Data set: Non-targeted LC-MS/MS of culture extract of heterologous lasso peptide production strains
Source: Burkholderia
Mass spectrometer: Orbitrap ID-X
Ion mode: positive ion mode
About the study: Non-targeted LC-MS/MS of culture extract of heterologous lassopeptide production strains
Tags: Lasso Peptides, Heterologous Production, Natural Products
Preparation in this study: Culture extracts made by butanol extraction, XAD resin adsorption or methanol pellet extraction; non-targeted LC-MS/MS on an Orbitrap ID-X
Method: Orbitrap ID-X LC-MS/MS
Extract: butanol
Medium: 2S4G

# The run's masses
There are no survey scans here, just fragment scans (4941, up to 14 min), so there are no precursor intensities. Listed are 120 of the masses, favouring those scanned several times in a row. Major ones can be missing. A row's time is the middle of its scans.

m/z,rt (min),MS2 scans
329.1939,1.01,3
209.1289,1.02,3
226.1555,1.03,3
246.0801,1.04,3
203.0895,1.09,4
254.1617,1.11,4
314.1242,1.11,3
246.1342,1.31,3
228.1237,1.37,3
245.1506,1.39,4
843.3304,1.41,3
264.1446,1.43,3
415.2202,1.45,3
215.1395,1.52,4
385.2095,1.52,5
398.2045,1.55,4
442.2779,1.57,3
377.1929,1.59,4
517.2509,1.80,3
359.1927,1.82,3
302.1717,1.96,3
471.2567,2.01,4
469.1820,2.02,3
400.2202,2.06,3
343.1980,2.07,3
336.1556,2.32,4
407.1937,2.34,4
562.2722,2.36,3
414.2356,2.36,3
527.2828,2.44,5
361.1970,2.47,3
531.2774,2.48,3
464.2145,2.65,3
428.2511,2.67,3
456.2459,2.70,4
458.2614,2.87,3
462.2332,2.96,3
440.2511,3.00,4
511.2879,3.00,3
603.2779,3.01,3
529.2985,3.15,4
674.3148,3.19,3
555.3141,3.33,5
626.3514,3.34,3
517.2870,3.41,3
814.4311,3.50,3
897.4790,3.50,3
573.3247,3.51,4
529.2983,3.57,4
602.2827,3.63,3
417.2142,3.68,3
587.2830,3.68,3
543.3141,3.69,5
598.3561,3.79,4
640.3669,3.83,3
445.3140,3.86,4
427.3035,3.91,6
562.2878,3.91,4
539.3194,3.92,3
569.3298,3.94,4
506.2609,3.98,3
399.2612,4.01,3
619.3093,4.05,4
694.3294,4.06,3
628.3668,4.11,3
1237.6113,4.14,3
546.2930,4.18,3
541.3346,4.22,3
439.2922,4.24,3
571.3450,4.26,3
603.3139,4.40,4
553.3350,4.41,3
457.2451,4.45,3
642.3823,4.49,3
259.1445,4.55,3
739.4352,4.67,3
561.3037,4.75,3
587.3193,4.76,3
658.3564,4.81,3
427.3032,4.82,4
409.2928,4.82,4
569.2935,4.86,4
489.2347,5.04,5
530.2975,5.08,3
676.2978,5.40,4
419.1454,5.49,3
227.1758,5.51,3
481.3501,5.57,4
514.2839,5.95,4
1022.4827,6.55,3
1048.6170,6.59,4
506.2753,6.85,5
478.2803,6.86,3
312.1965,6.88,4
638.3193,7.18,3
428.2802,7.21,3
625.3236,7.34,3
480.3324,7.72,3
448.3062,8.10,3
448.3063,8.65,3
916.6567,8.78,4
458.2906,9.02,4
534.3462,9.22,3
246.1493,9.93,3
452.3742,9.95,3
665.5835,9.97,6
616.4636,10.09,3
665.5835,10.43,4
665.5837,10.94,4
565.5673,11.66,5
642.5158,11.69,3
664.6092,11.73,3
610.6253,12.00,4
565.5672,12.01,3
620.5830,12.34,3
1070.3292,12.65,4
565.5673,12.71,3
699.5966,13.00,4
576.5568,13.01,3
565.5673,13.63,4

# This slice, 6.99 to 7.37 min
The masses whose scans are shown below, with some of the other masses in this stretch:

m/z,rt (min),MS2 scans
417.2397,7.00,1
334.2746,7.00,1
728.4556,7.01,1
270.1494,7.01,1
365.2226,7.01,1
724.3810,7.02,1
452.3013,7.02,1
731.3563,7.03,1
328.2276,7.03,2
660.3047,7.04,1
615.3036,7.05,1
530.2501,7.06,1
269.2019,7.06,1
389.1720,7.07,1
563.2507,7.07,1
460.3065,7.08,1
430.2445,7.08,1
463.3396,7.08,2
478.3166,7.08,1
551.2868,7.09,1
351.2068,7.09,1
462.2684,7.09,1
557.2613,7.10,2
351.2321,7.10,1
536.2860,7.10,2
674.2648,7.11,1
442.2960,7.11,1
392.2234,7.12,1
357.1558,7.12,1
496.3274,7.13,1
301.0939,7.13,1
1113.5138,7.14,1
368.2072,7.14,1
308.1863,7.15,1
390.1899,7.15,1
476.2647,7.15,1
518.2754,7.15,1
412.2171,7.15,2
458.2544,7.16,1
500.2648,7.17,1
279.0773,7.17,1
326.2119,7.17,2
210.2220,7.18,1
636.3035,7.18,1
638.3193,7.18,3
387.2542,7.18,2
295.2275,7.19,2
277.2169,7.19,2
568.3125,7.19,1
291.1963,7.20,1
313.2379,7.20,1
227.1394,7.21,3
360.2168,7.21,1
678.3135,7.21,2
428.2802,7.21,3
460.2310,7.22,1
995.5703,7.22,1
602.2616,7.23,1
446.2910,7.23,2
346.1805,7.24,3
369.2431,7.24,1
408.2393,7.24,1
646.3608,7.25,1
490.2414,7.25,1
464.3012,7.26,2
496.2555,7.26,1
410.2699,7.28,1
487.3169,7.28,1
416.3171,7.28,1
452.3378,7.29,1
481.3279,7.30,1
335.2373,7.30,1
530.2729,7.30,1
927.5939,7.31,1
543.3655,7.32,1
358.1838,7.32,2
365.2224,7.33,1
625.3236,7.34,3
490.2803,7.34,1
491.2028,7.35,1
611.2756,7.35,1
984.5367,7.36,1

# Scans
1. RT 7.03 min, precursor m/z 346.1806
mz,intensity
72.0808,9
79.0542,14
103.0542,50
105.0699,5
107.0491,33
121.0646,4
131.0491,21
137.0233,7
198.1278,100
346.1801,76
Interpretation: Composition C23H24NO2+; not identified further. Estimated probability 0.99.
Peak formulas, by exact mass: m/z 346.1801 precursor; m/z 198.1278 C14H16N+ (loss of C9H8O2); m/z 131.0491 C9H7O+; m/z 107.0491 C7H7O+; m/z 105.0699 C8H9+; m/z 103.0542 C8H7+; m/z 79.0542 C6H7+; m/z 72.0808 C4H10N+

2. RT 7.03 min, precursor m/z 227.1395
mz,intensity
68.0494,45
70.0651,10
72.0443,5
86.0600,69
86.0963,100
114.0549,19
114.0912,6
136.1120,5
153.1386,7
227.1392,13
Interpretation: Tentative: cyclo(L-Leu-L-4-Hyp) (C11H18N2O3, [M+H]+), CC(C)CC1NC(=O)C2CC(O)CN2C1=O, or a close isomer. (Organic acids and derivatives / Carboxylic acids and derivatives).
Peak formulas, by exact mass: m/z 227.1392 precursor; m/z 153.1386 C9H17N2+ (loss of C2H2O3); m/z 136.1120 C9H14N+ (loss of C2H5NO3); m/z 114.0912 C6H12NO+ (loss of C5H7NO2); m/z 114.0549 C5H8NO2+ (loss of C6H11NO); m/z 86.0963 C5H12N+ (loss of C6H7NO3); m/z 86.0600 C4H8NO+ (loss of C7H11NO2); m/z 72.0443 C3H6NO+ (loss of C8H13NO2); m/z 70.0651 C4H8N+ (loss of C7H11NO3); m/z 68.0494 C4H6N+ (loss of C7H13NO3)

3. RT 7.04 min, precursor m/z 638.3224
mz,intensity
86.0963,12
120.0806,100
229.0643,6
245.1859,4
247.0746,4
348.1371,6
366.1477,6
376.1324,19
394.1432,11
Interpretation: C30H48N5O8S+; most likely C30H47N5O8S as [M+H]+. No structure assigned. Estimated probability 0.97. Class: Polypeptides.
Peak formulas, by exact mass: m/z 394.1432 C18H24N3O5S+; m/z 376.1324 C18H22N3O4S+; m/z 366.1477 C17H24N3O4S+; m/z 120.0806 C8H10N+; m/z 86.0963 C5H12N+

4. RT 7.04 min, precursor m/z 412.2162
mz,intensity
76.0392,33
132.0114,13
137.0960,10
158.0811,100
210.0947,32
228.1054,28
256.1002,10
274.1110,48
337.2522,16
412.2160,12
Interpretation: Formula candidates: C21H34NO5S+, score 0.81. Under C21H34NO5S+: fragments: 274.1110 C12H20NO4S+, 256.1002 C12H18NO3S+, 228.1054 C11H18NO2S+, 210.0947 C11H16NOS+, 158.0811 C7H12NO3+, 137.0960 C9H13O+, 132.0114 C4H6NO2S+, 76.0392 C2H6NO2+. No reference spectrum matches.

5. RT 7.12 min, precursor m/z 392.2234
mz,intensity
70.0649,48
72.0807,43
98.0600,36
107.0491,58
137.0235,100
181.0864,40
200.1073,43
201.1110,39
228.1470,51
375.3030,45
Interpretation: Fragments with one fitting formula: 107.0491 C7H7O+, 98.0600 C5H8NO+, 72.0807 C4H10N+, 70.0649 C4H8N+. Possible markers: 70.0649 (proline immonium). No confident formula. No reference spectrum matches.

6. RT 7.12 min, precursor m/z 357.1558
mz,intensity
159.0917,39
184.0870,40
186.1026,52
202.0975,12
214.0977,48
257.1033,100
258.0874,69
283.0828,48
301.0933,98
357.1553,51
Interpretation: C18H21N4O4+; most likely C18H20N4O4 as [M+H]+. No structure assigned. Estimated probability 0.70.
Peak formulas, by exact mass: m/z 357.1553 precursor; m/z 301.0933 C14H13N4O4+ (loss of C4H8); m/z 283.0828 C14H11N4O3+ (loss of C4H10O); m/z 258.0874 C13H12N3O3+ (loss of C5H9NO); m/z 257.1033 C13H13N4O2+ (loss of C5H8O2); m/z 214.0977 C12H12N3O+ (loss of C6H9NO3); m/z 202.0975 C11H12N3O+ (loss of C7H9NO3); m/z 186.1026 C11H12N3+ (loss of C7H9NO4); m/z 184.0870 C11H10N3+ (loss of C7H11NO4); m/z 159.0917 C10H11N2+ (loss of C8H10N2O4)
Candidates for C18H20N4O4 [M+H]+, with the chance of each: CCCCOC(=O)Cn1c2nc(=O)[nH]c(=O)c-2nc2cc(C)c(C)cc21 (in silico): 14%; not listed: 86%

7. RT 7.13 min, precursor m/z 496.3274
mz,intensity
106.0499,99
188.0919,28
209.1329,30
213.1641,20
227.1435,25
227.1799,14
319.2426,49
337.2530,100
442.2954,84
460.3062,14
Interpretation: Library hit: Ser-CA; C27H45NO7; [M+H]+; CC(CCC(=O)NC(CO)C(=O)O)C1CCC2C3C(O)CC4CC(O)CCC4(C)C3CC(O)C12C. Stereochemistry is not determined. Class: Lipids and lipid-like molecules / Steroids and steroid derivatives.
Peak formulas, by exact mass: m/z 460.3062 C27H42NO5+ (loss of 2 H2O); m/z 442.2954 C27H40NO4+ (loss of 3 H2O); m/z 337.2530 C24H33O+; m/z 319.2426 C24H31+; m/z 227.1799 C17H23+; m/z 227.1435 C16H19O+; m/z 213.1641 C16H21+; m/z 209.1329 C16H17+; m/z 188.0919 C8H14NO4+ from *C(C)CCC(=O)NC(CO)C(=O)O; m/z 106.0499 C3H8NO3+

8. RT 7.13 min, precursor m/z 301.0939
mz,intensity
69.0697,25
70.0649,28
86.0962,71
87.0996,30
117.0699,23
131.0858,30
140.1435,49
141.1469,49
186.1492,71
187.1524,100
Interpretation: Fragments with one fitting formula: 131.0858 C10H11+, 117.0699 C9H9+, 86.0962 C5H12N+, 70.0649 C4H8N+, 69.0697 C5H9+. Possible markers: 86.0962 (leucine or isoleucine immonium), 70.0649 (proline immonium). No confident formula. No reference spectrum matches.

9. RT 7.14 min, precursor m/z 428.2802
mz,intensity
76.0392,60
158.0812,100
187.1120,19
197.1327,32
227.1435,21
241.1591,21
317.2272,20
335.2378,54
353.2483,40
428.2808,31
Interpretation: Composition C26H38NO4+; not identified further. Estimated probability 1.00. Class: Steroids and steroid derivatives.
Peak formulas, by exact mass: m/z 428.2808 precursor; m/z 353.2483 C24H33O2+ (loss of C2H5NO2); m/z 335.2378 C24H31O+ (loss of C2H7NO3); m/z 317.2272 C24H29+; m/z 241.1591 C17H21O+ (loss of C9H17NO3); m/z 227.1435 C16H19O+; m/z 197.1327 C15H17+; m/z 187.1120 C13H15O+; m/z 158.0812 C7H12NO3+; m/z 76.0392 C2H6NO2+

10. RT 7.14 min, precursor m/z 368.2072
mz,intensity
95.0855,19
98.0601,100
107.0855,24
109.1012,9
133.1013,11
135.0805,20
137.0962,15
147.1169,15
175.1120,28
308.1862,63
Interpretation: C19H30NO6+; most likely C19H29NO6 as [M+H]+. No structure assigned. Estimated probability 0.78.
Peak formulas, by exact mass: m/z 308.1862 C17H26NO4+ (loss of C2H4O2); m/z 175.1120 C12H15O+ (loss of C7H15NO5); m/z 147.1169 C11H15+; m/z 137.0962 C9H13O+; m/z 135.0805 C9H11O+; m/z 133.1013 C10H13+; m/z 109.1012 C8H13+; m/z 107.0855 C8H11+; m/z 98.0601 C5H8NO+; m/z 95.0855 C7H11+
Candidates for C19H29NO6 [M+H]+, with the chance of each: CC(=O)OC(C)C=CC(=O)NC1CC(C)C(CC=C(C)C(=O)O)OC1C (in silico): 14%; not listed: 86%

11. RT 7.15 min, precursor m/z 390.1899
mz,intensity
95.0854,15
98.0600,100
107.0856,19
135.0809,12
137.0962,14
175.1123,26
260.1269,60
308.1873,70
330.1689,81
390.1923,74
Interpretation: Comes out with scan 10, and together they fit one molecule, C19H29NO6, as [M+H]+ there and [M+Na]+ here. From this scan alone: Tentative composition C21H28NO6+.

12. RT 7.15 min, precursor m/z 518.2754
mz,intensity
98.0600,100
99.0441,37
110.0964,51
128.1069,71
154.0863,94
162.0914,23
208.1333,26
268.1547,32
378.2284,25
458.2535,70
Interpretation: Tentatively Thailanstatin A, CC(=O)OC(C)C=CC(=O)NC1CC(C)C(CC=C(C)C=CC2OC(CC(=O)O)CC3(CO3)C2O)OC1C or a related isomer (C28H41NO9, [M+H-H2O]+). Estimated probability 0.51.
Peak formulas, by exact mass: m/z 458.2535 C26H36NO6+ (loss of C2H4O2); m/z 378.2284 C21H32NO5+ (loss of C7H8O3); m/z 268.1547 C14H22NO4+; m/z 208.1333 C12H18NO2+; m/z 162.0914 C10H12NO+; m/z 154.0863 C8H12NO2+; m/z 128.1069 C7H14NO+; m/z 110.0964 C7H12N+; m/z 99.0441 C5H7O2+; m/z 98.0600 C5H8NO+
Candidates for C28H41NO9 [M+H-H2O]+, with the chance of each: Thailanstatin A, CC(=O)OC(C)C=CC(=O)NC1CC(C)C(CC=C(C)C=CC2OC(CC(=O)O)CC3(CO3)C2O)OC1C: 37%; CC(=O)OC(C)C=CC(=O)NC1CC(C)C(CC=C(C)C=CC2CC3(CO3)CC(O)(CC(=O)O)O2)OC1C: 6%; not listed: 57%

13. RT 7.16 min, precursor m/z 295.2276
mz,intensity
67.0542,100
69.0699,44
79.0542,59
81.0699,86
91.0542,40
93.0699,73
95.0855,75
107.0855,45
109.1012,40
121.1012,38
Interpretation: Composition C18H31O3+; not identified further. Estimated probability 1.00.
Peak formulas, by exact mass: m/z 121.1012 C9H13+ (loss of C9H18O3); m/z 109.1012 C8H13+ (loss of C10H18O3); m/z 107.0855 C8H11+ (loss of C10H20O3); m/z 95.0855 C7H11+; m/z 93.0699 C7H9+; m/z 91.0542 C7H7+; m/z 81.0699 C6H9+; m/z 79.0542 C6H7+; m/z 69.0699 C5H9+; m/z 67.0542 C5H7+

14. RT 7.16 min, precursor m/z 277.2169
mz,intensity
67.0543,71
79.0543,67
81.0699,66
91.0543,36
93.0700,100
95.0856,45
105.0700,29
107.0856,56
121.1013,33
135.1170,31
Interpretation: Composition C18H29O2+; not identified further. Estimated probability 1.00.
Peak formulas, by exact mass: m/z 135.1170 C10H15+ (loss of C8H14O2); m/z 121.1013 C9H13+ (loss of C9H16O2); m/z 107.0856 C8H11+ (loss of C10H18O2); m/z 105.0700 C8H9+ (loss of C10H20O2); m/z 95.0856 C7H11+ (loss of C11H18O2); m/z 93.0700 C7H9+ (loss of C11H20O2); m/z 91.0543 C7H7+ (loss of C11H22O2); m/z 81.0699 C6H9+ (loss of C12H20O2); m/z 79.0543 C6H7+ (loss of C12H22O2); m/z 67.0543 C5H7+

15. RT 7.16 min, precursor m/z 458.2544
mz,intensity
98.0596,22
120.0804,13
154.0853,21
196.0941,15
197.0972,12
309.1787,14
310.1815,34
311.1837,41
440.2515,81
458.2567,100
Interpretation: Tentative composition C26H36NO6+. Possibly formed in the source.

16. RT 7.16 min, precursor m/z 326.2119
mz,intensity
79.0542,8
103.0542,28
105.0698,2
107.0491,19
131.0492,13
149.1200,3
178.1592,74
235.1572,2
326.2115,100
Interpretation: Composition C21H28NO2+; not identified further. Estimated probability 0.99. Class: Phenylpropanoic acids.
Peak formulas, by exact mass: m/z 326.2115 precursor; m/z 178.1592 C12H20N+ (loss of C9H8O2); m/z 131.0492 C9H7O+ (loss of C12H21NO); m/z 107.0491 C7H7O+; m/z 103.0542 C8H7+; m/z 79.0542 C6H7+

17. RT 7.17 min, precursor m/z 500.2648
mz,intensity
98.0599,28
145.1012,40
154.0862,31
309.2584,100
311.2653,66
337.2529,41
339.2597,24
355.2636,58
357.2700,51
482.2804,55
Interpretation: Composition C28H38NO7+; not identified further. This scan alone may not settle the call. Estimated probability 0.93.
Peak formulas, by exact mass: m/z 355.2636 C24H35O2+ (loss of C4H3NO5); m/z 337.2529 C24H33O+ (loss of C4H5NO6); m/z 309.2584 C23H33+ (loss of C5H5NO7); m/z 154.0862 C8H12NO2+; m/z 145.1012 C11H13+; m/z 98.0599 C5H8NO+

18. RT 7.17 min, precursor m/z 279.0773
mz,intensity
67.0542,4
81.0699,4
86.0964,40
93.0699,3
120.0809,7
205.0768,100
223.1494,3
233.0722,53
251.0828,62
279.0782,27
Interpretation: C16H11N2O3+; most likely C16H10N2O3 as [M+H]+. No structure assigned.

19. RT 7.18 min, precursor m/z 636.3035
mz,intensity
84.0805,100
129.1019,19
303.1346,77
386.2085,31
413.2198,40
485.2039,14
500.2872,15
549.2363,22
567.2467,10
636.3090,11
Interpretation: Fragments with one fitting formula: 84.0805 C5H10N+. Possible markers: 84.0805 (lysine or pipecolate immonium). No confident formula. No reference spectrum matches.

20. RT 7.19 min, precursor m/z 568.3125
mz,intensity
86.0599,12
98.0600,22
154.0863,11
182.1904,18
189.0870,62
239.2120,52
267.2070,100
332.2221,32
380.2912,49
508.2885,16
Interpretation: Tentative composition C29H46NO10+. This scan alone may not settle the call. Some main peaks are unassigned, so the spectrum may be mixed.

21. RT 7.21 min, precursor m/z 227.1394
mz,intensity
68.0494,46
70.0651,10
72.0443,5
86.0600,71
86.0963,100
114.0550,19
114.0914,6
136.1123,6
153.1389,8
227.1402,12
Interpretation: Level 3: C11H18N2O3 | [M+H]+ | cyclo(L-Leu-L-4-Hyp) or isomer | CC(C)CC1NC(=O)C2CC(O)CN2C1=O.
Peak formulas, by exact mass: m/z 227.1402 precursor; m/z 153.1389 C9H17N2+ (loss of C2H2O3); m/z 136.1123 C9H14N+ (loss of C2H5NO3); m/z 114.0914 C6H12NO+ (loss of C5H7NO2); m/z 114.0550 C5H8NO2+ (loss of C6H11NO); m/z 86.0963 C5H12N+ (loss of C6H7NO3); m/z 86.0600 C4H8NO+ (loss of C7H11NO2); m/z 72.0443 C3H6NO+ (loss of C8H13NO2); m/z 70.0651 C4H8N+ (loss of C7H11NO3); m/z 68.0494 C4H6N+ (loss of C7H13NO3)

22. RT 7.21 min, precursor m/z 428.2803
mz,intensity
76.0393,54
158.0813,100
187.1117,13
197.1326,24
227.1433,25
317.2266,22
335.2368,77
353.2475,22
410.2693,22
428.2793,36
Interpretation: Composition C26H38NO4+; not identified further. Estimated probability 1.00. Class: Steroids and steroid derivatives.
Peak formulas, by exact mass: m/z 428.2793 precursor; m/z 410.2693 C26H36NO3+ (loss of H2O); m/z 353.2475 C24H33O2+ (loss of C2H5NO2); m/z 335.2368 C24H31O+ (loss of C2H7NO3); m/z 317.2266 C24H29+; m/z 227.1433 C16H19O+; m/z 197.1326 C15H17+; m/z 187.1117 C13H15O+; m/z 158.0813 C7H12NO3+; m/z 76.0393 C2H6NO2+

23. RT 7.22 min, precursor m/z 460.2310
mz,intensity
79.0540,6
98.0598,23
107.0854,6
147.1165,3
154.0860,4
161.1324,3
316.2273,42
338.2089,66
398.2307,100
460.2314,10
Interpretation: Tentative composition C23H35NNaO7+. Estimated probability 0.51.
Peak formulas, by exact mass: m/z 460.2314 precursor; m/z 398.2307 C22H33NNaO4+ (loss of CH2O3); m/z 338.2089 C20H29NNaO2+ (loss of C3H6O5); m/z 316.2273 C20H30NO2+ (loss of C3H5NaO5); m/z 107.0854 C8H11+; m/z 98.0598 C5H8NO+; m/z 79.0540 C6H7+

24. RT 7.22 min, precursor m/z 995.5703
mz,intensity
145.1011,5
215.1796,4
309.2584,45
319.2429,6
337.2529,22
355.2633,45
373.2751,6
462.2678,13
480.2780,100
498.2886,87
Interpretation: Tentative composition C52H87N2O12S2+. This ion alone may not settle the call. Estimated probability 0.76.
Peak formulas, by exact mass: m/z 498.2886 C26H44NO6S+; m/z 480.2780 C26H42NO5S+; m/z 462.2678 C26H40NO4S+; m/z 373.2751 C24H37O3+; m/z 355.2633 C24H35O2+; m/z 319.2429 C24H31+; m/z 309.2584 C23H33+; m/z 145.1011 C11H13+

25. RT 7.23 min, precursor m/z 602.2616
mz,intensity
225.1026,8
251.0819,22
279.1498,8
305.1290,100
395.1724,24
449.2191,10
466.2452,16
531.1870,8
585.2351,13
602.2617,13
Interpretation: C32H36N5O7+; most likely C32H35N5O7 as [M+H]+. No structure assigned. Estimated probability 0.92.
Peak formulas, by exact mass: m/z 602.2617 precursor; m/z 585.2351 C32H33N4O7+ (loss of NH3); m/z 531.1870 C28H27N4O7+ (loss of C4H9N); m/z 466.2452 C25H32N5O4+ (loss of C7H4O3); m/z 449.2191 C25H29N4O4+ (loss of C7H7NO3); m/z 395.1724 C21H23N4O4+; m/z 305.1290 C19H17N2O2+; m/z 279.1498 C18H19N2O+; m/z 251.0819 C15H11N2O2+; m/z 225.1026 C14H13N2O+

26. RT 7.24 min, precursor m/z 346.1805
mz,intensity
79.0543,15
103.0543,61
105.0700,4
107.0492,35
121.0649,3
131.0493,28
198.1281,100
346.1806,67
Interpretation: Composition C23H24NO2+; not identified further. Estimated probability 0.99.
Peak formulas, by exact mass: m/z 346.1806 precursor; m/z 198.1281 C14H16N+ (loss of C9H8O2); m/z 131.0493 C9H7O+; m/z 107.0492 C7H7O+; m/z 105.0700 C8H9+; m/z 103.0543 C8H7+; m/z 79.0543 C6H7+

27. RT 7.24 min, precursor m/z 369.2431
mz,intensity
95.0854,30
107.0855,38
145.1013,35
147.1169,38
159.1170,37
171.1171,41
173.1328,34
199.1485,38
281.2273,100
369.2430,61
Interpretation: Composition C24H33O3+; not identified further. Estimated probability 1.00. Class: Steroids and steroid derivatives.
Peak formulas, by exact mass: m/z 369.2430 precursor; m/z 281.2273 C21H29+ (loss of C3H4O3); m/z 199.1485 C15H19+ (loss of C9H14O3); m/z 173.1328 C13H17+ (loss of C11H16O3); m/z 171.1171 C13H15+ (loss of C11H18O3); m/z 159.1170 C12H15+; m/z 147.1169 C11H15+; m/z 145.1013 C11H13+; m/z 107.0855 C8H11+; m/z 95.0854 C7H11+

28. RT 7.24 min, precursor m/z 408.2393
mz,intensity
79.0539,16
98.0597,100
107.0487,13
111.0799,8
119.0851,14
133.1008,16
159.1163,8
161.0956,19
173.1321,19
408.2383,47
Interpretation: Formula candidates: C22H34NO6+, score 0.63. Under C22H34NO6+: fragments: 173.1321 C13H17+, 161.0956 C11H13O+, 159.1163 C12H15+, 133.1008 C10H13+, 119.0851 C9H11+, 111.0799 C7H11O+, 107.0487 C7H7O+, 79.0539 C6H7+. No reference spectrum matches.

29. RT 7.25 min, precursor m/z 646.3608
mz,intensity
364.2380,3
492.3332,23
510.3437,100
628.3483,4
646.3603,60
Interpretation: C36H48N5O6+; most likely C36H47N5O6 as [M+H]+. No structure assigned. This scan alone may not settle the call. Estimated probability 0.83.
Peak formulas, by exact mass: m/z 646.3603 precursor; m/z 628.3483 C36H46N5O5+ (loss of H2O); m/z 510.3437 C29H44N5O3+ (loss of C7H4O3)

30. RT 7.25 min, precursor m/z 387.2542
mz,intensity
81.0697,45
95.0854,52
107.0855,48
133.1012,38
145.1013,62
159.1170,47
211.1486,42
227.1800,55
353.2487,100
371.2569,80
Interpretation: Fragments with one fitting formula: 159.1170 C12H15+, 145.1013 C11H13+, 133.1012 C10H13+, 107.0855 C8H11+, 95.0854 C7H11+, 81.0697 C6H9+. No confident formula. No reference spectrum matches.

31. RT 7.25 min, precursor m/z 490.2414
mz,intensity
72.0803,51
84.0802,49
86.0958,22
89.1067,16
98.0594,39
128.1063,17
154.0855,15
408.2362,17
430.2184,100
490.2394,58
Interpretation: Tentative composition C24H37NNaO8+. Estimated probability 0.61.
Peak formulas, by exact mass: m/z 490.2394 precursor; m/z 408.2362 C20H35NNaO6+ (loss of C4H2O2); m/z 154.0855 C8H12NO2+; m/z 128.1063 C7H14NO+; m/z 98.0594 C5H8NO+; m/z 86.0958 C5H12N+; m/z 84.0802 C5H10N+; m/z 72.0803 C4H10N+

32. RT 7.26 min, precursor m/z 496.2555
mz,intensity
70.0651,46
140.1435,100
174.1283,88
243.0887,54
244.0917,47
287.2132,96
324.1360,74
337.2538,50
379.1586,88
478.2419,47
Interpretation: Fragments with one fitting formula: 174.1283 C12H16N+, 140.1435 C9H18N+, 70.0651 C4H8N+. Possible markers: 70.0651 (proline immonium). No confident formula. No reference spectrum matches.

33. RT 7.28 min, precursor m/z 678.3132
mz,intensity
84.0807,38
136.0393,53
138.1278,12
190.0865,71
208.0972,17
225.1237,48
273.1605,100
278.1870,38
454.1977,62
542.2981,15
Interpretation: Fragments with one fitting formula: 138.1278 C9H16N+, 84.0807 C5H10N+. Possible markers: 84.0807 (lysine or pipecolate immonium). No confident formula. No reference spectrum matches.

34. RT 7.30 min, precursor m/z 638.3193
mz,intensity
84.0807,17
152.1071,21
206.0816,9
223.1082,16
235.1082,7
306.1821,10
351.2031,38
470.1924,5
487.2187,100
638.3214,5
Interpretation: C33H44N5O8+; most likely C33H43N5O8 as [M+H]+. No structure assigned. Estimated probability 0.84.
Peak formulas, by exact mass: m/z 638.3214 precursor; m/z 487.2187 C24H31N4O7+ (loss of C9H13NO); m/z 470.1924 C24H28N3O7+ (loss of C9H16N2O); m/z 351.2031 C17H27N4O4+; m/z 306.1821 C16H24N3O3+; m/z 235.1082 C12H15N2O3+; m/z 223.1082 C11H15N2O3+; m/z 206.0816 C11H12NO3+; m/z 152.1071 C9H14NO+; m/z 84.0807 C5H10N+

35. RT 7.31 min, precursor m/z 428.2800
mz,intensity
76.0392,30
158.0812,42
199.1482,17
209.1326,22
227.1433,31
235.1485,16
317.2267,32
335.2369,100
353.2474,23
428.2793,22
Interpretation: Composition C26H38NO4+; not identified further. Estimated probability 1.00. Class: Steroids and steroid derivatives. Possibly formed in the source.
Peak formulas, by exact mass: m/z 428.2793 precursor; m/z 353.2474 C24H33O2+ (loss of C2H5NO2); m/z 335.2369 C24H31O+ (loss of C2H7NO3); m/z 317.2267 C24H29+; m/z 235.1485 C18H19+ (loss of C8H19NO4); m/z 227.1433 C16H19O+; m/z 209.1326 C16H17+; m/z 199.1482 C15H19+; m/z 158.0812 C7H12NO3+; m/z 76.0392 C2H6NO2+

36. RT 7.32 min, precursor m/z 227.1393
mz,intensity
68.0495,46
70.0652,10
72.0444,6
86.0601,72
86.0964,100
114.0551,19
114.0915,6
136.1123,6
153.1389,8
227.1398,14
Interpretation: Level 2: cyclo(L-Leu-L-4-Hyp) | C11H18N2O3 | [M+H]+ | O=C1C(CC(C)C)NC(=O)C2CC(O)CN12 Isomers are not excluded.
Peak formulas, by exact mass: m/z 227.1398 precursor; m/z 153.1389 C9H17N2+ (loss of C2H2O3); m/z 136.1123 C9H14N+ (loss of C2H5NO3); m/z 114.0915 C6H12NO+ (loss of C5H7NO2); m/z 114.0551 C5H8NO2+ (loss of C6H11NO); m/z 86.0964 C5H12N+ (loss of C6H7NO3); m/z 86.0601 C4H8NO+ (loss of C7H11NO2); m/z 72.0444 C3H6NO+ (loss of C8H13NO2); m/z 70.0652 C4H8N+ (loss of C7H11NO3); m/z 68.0495 C4H6N+ (loss of C7H13NO3)

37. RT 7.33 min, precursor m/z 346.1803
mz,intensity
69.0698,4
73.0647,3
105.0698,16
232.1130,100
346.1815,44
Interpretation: Composition C23H24NO2+; not identified further. Estimated probability 0.91. Class: Pyridines and derivatives.
Peak formulas, by exact mass: m/z 346.1815 precursor; m/z 232.1130 C17H14N+ (loss of C6H10O2); m/z 105.0698 C8H9+; m/z 69.0698 C5H9+

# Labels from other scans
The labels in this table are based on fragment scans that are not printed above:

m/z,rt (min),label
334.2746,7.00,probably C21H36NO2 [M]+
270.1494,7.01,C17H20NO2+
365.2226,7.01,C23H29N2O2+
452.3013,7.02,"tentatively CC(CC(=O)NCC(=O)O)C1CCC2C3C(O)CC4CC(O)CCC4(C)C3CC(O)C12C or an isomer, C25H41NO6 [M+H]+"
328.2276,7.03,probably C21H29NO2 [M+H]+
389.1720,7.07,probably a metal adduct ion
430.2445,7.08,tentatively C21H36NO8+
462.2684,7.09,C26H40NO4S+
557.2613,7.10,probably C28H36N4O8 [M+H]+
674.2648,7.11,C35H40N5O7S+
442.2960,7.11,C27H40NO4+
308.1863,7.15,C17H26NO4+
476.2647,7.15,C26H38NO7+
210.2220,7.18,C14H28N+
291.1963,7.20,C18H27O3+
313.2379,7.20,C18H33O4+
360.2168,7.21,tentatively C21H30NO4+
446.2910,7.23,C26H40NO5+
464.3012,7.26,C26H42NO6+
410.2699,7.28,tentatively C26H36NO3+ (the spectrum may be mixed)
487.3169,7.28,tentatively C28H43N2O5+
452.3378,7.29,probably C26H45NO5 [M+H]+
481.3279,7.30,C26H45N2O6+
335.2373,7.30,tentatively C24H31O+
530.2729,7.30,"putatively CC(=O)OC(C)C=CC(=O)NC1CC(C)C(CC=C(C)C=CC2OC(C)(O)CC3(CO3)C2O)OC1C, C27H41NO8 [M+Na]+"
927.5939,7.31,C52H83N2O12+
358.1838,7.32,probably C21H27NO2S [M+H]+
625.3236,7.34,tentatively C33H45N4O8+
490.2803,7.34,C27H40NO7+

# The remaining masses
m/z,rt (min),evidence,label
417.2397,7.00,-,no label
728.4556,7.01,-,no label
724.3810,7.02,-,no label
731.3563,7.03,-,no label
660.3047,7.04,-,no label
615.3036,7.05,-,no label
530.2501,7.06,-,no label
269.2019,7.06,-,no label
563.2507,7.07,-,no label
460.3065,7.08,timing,probably [M+H-2H2O]+ of the molecule that gives 496.3274 (putatively Ser-CA)
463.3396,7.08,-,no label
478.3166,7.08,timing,probably [M+H-H2O]+ of the molecule that gives 496.3274 (putatively Ser-CA)
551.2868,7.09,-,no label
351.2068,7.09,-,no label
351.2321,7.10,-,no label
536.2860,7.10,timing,probably [M+H]+ of the molecule that gives 518.2754 (tentatively Thailanstatin A or an isomer)
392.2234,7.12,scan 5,no label
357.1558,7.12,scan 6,probably C18H20N4O4 [M+H]+
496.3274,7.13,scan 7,"putatively Ser-CA, C27H45NO7 [M+H]+"
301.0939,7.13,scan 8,no label
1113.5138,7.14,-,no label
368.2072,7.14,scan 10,probably C19H29NO6 [M+H]+
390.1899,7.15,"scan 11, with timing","tentatively C21H28NO6+, though it may just be [M+Na]+ of the molecule that gives 368.2072 (C19H29NO6)"
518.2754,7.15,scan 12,"tentatively Thailanstatin A or an isomer, C28H41NO9 [M+H-H2O]+"
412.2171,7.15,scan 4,no label
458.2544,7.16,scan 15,tentatively C26H36NO6+
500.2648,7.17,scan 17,probably C28H38NO7+
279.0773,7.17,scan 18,probably C16H10N2O3 [M+H]+
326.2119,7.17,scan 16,C21H28NO2+
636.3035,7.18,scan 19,no label
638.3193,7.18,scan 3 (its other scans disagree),probably C30H47N5O8S [M+H]+
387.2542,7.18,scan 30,no label
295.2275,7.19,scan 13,C18H31O3+
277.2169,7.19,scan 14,C18H29O2+
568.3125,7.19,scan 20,tentatively C29H46NO10+ (the spectrum may be mixed)
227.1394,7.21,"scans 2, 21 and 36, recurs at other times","putatively cyclo(L-Leu-L-4-Hyp) or an isomer, C11H18N2O3 [M+H]+ (perhaps background, or a peak's tail)"
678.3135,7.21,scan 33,no label
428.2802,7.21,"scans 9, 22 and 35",C26H38NO4+
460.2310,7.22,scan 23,tentatively C23H35NNaO7+
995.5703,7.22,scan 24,tentatively C52H87N2O12S2+
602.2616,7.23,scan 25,probably C32H35N5O7 [M+H]+
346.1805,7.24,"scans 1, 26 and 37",C23H24NO2+
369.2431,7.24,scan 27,C24H33O3+
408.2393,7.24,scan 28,no label
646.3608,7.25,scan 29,probably C36H47N5O6 [M+H]+
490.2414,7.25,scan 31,tentatively C24H37NNaO8+
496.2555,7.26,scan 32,no label
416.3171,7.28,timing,probably [M+H-2H2O]+ of the molecule that gives 452.3378 (C26H45NO5)
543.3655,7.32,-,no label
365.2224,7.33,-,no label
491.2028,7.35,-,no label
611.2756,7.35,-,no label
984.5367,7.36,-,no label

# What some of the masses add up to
- At 7.13 min, 3 masses probably come from one molecule, putatively Ser-CA (C27H45NO7): 496.3274 [M+H]+, 478.3166 [M+H-H2O]+ and 460.3065 [M+H-2H2O]+.
- At 7.15 min, 2 masses probably come from one molecule, tentatively Thailanstatin A or an isomer (C28H41NO9): 518.2754 [M+H-H2O]+ and 536.2860 [M+H]+.
- At 7.29 min, 2 masses probably come from one molecule, C26H45NO5: 452.3378 [M+H]+ and 416.3171 [M+H-2H2O]+.